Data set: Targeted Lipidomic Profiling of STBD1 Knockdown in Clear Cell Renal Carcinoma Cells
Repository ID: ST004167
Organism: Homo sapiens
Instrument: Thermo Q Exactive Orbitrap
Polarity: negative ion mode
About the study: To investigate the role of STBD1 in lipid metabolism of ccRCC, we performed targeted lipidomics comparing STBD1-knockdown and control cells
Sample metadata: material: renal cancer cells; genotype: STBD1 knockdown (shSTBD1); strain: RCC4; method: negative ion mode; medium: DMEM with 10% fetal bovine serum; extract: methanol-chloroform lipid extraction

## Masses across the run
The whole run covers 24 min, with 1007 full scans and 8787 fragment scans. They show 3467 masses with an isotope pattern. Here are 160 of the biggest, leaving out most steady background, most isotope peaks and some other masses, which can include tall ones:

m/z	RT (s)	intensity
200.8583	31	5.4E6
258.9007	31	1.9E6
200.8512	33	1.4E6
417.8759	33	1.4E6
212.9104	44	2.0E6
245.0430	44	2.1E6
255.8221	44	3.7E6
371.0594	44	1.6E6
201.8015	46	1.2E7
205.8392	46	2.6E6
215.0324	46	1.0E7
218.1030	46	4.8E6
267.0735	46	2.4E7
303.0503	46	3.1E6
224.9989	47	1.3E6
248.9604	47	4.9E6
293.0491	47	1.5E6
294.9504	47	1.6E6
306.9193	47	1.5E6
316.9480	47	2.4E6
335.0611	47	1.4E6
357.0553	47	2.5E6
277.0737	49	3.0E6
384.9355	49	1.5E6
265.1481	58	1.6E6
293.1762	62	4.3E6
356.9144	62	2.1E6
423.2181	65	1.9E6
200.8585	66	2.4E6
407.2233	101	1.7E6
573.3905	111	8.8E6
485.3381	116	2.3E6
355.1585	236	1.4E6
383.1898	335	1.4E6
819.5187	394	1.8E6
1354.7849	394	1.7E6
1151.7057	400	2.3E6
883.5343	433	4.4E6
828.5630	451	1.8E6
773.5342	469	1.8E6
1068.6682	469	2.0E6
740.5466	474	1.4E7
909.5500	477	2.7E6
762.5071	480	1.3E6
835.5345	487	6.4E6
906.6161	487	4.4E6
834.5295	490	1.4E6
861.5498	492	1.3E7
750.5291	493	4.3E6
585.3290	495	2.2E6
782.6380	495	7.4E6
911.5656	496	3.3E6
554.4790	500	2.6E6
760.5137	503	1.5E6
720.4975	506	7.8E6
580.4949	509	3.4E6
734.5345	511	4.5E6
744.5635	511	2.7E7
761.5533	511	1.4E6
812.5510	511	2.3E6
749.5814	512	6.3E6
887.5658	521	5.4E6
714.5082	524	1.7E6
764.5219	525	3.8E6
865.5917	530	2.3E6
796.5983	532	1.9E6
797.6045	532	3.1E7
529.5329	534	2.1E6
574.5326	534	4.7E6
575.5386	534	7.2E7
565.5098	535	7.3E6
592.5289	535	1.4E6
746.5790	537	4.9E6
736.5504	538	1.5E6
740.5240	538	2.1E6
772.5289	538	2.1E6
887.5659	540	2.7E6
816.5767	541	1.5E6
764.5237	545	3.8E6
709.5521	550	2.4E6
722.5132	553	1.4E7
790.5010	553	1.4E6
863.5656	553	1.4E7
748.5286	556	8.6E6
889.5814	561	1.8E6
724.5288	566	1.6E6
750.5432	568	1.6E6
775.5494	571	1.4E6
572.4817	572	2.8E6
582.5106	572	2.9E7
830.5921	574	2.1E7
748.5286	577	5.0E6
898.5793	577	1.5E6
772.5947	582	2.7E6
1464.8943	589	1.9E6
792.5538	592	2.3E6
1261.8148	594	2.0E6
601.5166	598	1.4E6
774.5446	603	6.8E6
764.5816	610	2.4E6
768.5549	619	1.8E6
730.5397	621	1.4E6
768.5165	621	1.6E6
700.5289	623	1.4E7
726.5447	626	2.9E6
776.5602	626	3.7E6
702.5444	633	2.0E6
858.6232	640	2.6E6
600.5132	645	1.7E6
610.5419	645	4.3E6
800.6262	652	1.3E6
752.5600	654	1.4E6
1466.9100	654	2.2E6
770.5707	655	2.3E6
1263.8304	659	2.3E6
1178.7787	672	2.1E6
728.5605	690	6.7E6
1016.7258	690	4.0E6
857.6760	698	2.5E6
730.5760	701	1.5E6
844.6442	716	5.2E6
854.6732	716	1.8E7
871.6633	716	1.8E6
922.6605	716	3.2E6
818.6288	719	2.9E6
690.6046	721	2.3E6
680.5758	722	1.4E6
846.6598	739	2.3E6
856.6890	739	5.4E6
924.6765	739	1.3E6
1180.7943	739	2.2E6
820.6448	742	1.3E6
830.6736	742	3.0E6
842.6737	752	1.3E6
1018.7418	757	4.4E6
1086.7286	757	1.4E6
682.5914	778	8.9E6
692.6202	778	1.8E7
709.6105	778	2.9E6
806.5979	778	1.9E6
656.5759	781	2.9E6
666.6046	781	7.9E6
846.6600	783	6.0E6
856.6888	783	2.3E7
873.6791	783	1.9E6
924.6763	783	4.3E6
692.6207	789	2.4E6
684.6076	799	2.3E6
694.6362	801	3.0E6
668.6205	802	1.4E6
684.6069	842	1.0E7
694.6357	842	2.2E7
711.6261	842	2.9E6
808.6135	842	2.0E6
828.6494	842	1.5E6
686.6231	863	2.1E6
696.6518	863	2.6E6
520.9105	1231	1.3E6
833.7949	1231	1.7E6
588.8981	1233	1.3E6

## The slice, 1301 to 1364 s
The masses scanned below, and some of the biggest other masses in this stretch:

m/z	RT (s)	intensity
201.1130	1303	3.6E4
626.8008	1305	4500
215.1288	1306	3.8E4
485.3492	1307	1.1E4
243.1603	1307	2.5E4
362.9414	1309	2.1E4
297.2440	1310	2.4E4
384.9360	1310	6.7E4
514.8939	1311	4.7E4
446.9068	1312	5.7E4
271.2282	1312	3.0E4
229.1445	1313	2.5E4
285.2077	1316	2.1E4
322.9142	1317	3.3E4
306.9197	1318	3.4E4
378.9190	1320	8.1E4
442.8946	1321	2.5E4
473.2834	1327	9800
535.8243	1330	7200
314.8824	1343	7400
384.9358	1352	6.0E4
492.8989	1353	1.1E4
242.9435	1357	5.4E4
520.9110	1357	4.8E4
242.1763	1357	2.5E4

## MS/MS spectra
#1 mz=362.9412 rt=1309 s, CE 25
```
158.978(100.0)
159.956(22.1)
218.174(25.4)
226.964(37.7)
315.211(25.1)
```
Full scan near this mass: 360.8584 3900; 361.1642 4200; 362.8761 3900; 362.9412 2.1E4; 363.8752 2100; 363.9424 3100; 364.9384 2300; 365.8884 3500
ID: Reads as inorganic or metal-containing ion.

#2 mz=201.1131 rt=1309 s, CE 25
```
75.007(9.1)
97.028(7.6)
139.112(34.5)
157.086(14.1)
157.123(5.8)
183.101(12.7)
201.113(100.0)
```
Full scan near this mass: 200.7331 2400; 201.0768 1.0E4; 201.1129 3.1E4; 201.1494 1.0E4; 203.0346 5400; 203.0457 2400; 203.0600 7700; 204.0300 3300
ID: Tentatively Sebacic acid, O=C(O)CCCCCCCCC(=O)O (C10H18O4, [M-H]-).

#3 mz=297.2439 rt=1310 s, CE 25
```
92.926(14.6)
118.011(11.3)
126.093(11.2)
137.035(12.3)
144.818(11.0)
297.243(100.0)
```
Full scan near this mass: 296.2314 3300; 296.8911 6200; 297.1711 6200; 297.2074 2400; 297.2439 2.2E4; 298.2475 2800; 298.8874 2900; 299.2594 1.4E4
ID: Ion formula probably C18H33O3-.

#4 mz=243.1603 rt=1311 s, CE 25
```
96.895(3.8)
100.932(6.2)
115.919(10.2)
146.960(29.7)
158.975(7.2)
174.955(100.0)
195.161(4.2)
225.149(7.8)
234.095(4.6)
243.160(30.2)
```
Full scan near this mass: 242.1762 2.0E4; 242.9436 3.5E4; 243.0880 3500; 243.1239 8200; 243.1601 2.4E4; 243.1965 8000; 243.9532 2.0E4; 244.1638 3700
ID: Ion formula probably C13H23O4-. Much of the strong signal is not assigned to this ion. The spectrum may be mixed.

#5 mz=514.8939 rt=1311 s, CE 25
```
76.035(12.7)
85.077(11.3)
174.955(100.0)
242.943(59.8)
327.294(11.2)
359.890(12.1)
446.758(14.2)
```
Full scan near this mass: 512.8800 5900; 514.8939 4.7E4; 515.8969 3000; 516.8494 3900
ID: Reads as inorganic or metal-containing ion.

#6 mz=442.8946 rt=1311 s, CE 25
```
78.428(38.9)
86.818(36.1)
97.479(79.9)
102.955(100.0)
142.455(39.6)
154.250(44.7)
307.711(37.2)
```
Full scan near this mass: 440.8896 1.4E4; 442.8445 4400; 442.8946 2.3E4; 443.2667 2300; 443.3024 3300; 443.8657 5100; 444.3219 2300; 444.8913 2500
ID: Ion formula probably C13H6Cl2N2NaO6S2-. Another ion of the same compound would help confirm this. Much of the strong signal is not assigned to this ion.

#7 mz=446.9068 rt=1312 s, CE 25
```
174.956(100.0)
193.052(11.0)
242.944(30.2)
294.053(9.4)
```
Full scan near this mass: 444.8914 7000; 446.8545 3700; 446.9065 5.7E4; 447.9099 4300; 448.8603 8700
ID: Reads as inorganic or metal-containing ion.

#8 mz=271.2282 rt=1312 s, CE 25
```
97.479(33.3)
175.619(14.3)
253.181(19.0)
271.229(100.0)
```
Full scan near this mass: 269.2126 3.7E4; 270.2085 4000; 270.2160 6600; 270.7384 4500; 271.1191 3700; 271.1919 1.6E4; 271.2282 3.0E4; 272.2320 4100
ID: Ion formula probably C16H31O3-. This scan alone may not settle the call.

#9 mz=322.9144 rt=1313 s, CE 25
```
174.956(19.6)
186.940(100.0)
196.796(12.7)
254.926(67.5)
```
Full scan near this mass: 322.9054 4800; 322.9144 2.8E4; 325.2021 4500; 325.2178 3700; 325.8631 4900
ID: Likely salt cluster ion: C2H6O7F3Na2K2-.

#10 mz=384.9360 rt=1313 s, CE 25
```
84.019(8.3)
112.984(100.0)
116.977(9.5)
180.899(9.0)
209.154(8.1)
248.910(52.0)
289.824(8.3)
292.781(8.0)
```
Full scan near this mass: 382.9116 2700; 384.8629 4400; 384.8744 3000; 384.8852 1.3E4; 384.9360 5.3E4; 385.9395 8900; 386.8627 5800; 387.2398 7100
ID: Reads as inorganic or metal-containing ion.

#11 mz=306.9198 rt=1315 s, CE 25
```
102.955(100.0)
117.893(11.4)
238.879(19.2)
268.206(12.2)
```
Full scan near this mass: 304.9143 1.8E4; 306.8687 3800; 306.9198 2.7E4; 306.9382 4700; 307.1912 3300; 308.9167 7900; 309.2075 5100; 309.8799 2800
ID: Reads as inorganic or metal-containing ion.

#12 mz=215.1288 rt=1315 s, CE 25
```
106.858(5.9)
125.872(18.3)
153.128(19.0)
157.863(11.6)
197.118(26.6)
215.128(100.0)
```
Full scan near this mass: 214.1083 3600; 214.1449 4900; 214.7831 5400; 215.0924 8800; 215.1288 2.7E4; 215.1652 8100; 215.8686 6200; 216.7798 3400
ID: Ion C11H19O4-, likely [M-H]- of C11H20O4; structure open.
Peaks: 153.128 C10H17O-; 197.118 C11H17O3-; 215.128 C11H19O4- precursor

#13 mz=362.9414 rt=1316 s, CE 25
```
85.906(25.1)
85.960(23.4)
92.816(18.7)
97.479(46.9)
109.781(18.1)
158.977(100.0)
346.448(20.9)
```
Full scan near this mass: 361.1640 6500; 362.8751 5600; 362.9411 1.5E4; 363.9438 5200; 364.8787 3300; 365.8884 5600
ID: Reads as inorganic or metal-containing ion. This scan alone may not settle the call.

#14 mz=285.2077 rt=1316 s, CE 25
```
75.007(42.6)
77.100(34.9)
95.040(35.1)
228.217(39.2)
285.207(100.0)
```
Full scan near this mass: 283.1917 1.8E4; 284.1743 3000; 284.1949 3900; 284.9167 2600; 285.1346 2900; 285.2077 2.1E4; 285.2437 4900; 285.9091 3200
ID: Ion formula probably C16H29O4-. This scan alone may not settle the call.

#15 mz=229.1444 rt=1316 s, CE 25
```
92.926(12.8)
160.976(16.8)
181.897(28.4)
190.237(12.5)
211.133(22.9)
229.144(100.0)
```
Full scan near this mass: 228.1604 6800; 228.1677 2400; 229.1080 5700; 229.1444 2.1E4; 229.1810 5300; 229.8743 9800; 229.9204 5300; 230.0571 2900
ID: Ion formula probably C12H21O4-.

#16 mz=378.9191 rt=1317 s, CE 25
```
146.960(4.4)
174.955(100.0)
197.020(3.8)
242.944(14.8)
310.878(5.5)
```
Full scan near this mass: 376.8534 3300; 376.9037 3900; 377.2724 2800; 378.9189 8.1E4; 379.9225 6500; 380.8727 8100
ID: Reads as inorganic or metal-containing ion.

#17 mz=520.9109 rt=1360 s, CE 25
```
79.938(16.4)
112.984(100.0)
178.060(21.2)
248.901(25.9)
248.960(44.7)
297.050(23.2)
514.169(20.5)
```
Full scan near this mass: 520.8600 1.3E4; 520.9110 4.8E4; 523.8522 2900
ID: Reads as inorganic or metal-containing ion. This scan alone may not settle the call.

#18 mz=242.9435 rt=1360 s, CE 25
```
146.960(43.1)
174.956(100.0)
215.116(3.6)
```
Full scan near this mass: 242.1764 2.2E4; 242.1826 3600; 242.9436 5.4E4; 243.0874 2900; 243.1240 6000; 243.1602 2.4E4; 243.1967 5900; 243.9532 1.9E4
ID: Reads as inorganic or metal-containing ion. This scan alone may not settle the call.

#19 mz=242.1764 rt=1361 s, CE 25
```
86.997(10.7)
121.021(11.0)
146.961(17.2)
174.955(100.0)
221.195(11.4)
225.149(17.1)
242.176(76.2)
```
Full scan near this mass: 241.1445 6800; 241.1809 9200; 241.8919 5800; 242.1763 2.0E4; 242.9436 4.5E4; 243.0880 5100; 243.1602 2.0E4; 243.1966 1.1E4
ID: Ion formula probably C13H24NO3-. This spectrum alone may not be enough to confirm it. Much of the strong signal is not assigned to this ion.

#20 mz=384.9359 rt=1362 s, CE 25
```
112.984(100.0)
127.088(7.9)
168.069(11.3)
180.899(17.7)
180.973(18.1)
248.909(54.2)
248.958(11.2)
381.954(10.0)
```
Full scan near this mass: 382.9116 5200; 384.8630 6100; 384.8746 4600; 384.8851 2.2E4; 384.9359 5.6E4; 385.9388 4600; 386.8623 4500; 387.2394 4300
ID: Likely salt cluster ion: C6O6F9Na2-.

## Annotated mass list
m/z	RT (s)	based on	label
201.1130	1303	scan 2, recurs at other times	tentatively Sebacic acid, C10H18O4 [M-H]- (perhaps background, or a peak's tail)
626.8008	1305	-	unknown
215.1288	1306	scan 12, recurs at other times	probably C11H20O4 [M-H]- (perhaps background, or a peak's tail)
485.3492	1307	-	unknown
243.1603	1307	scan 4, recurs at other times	tentatively C13H23O4- (the spectrum may be mixed) (perhaps background, or a peak's tail)
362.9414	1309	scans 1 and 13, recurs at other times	probably an inorganic or metal-containing ion (perhaps background, or a peak's tail)
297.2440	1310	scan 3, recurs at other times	tentatively C18H33O3- (perhaps background, or a peak's tail)
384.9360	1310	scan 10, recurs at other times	probably an inorganic or metal-containing ion (perhaps background, or a peak's tail)
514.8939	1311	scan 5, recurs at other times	probably an inorganic or metal-containing ion (perhaps background, or a peak's tail)
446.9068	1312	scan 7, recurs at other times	probably an inorganic or metal-containing ion (perhaps background, or a peak's tail)
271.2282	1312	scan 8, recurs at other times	tentatively C16H31O3- (perhaps background, or a peak's tail)
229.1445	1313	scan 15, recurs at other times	tentatively C12H21O4- (perhaps background, or a peak's tail)
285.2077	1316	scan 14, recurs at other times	tentatively C16H29O4- (perhaps background, or a peak's tail)
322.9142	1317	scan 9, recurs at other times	probably a salt cluster ion (perhaps background, or a peak's tail)
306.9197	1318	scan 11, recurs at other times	probably an inorganic or metal-containing ion (perhaps background, or a peak's tail)
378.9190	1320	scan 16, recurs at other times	probably an inorganic or metal-containing ion (perhaps background, or a peak's tail)
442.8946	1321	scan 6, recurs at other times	tentatively C13H6Cl2N2NaO6S2- (the spectrum may be mixed) (perhaps background, or a peak's tail)
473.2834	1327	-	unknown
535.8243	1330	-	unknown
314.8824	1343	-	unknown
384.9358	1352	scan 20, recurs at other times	probably a salt cluster ion (perhaps background, or a peak's tail)
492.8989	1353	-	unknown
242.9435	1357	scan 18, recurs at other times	probably an inorganic or metal-containing ion (perhaps background, or a peak's tail)
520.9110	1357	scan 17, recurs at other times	probably an inorganic or metal-containing ion (perhaps background, or a peak's tail)
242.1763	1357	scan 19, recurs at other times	tentatively C13H24NO3- (the spectrum may be mixed) (perhaps background, or a peak's tail)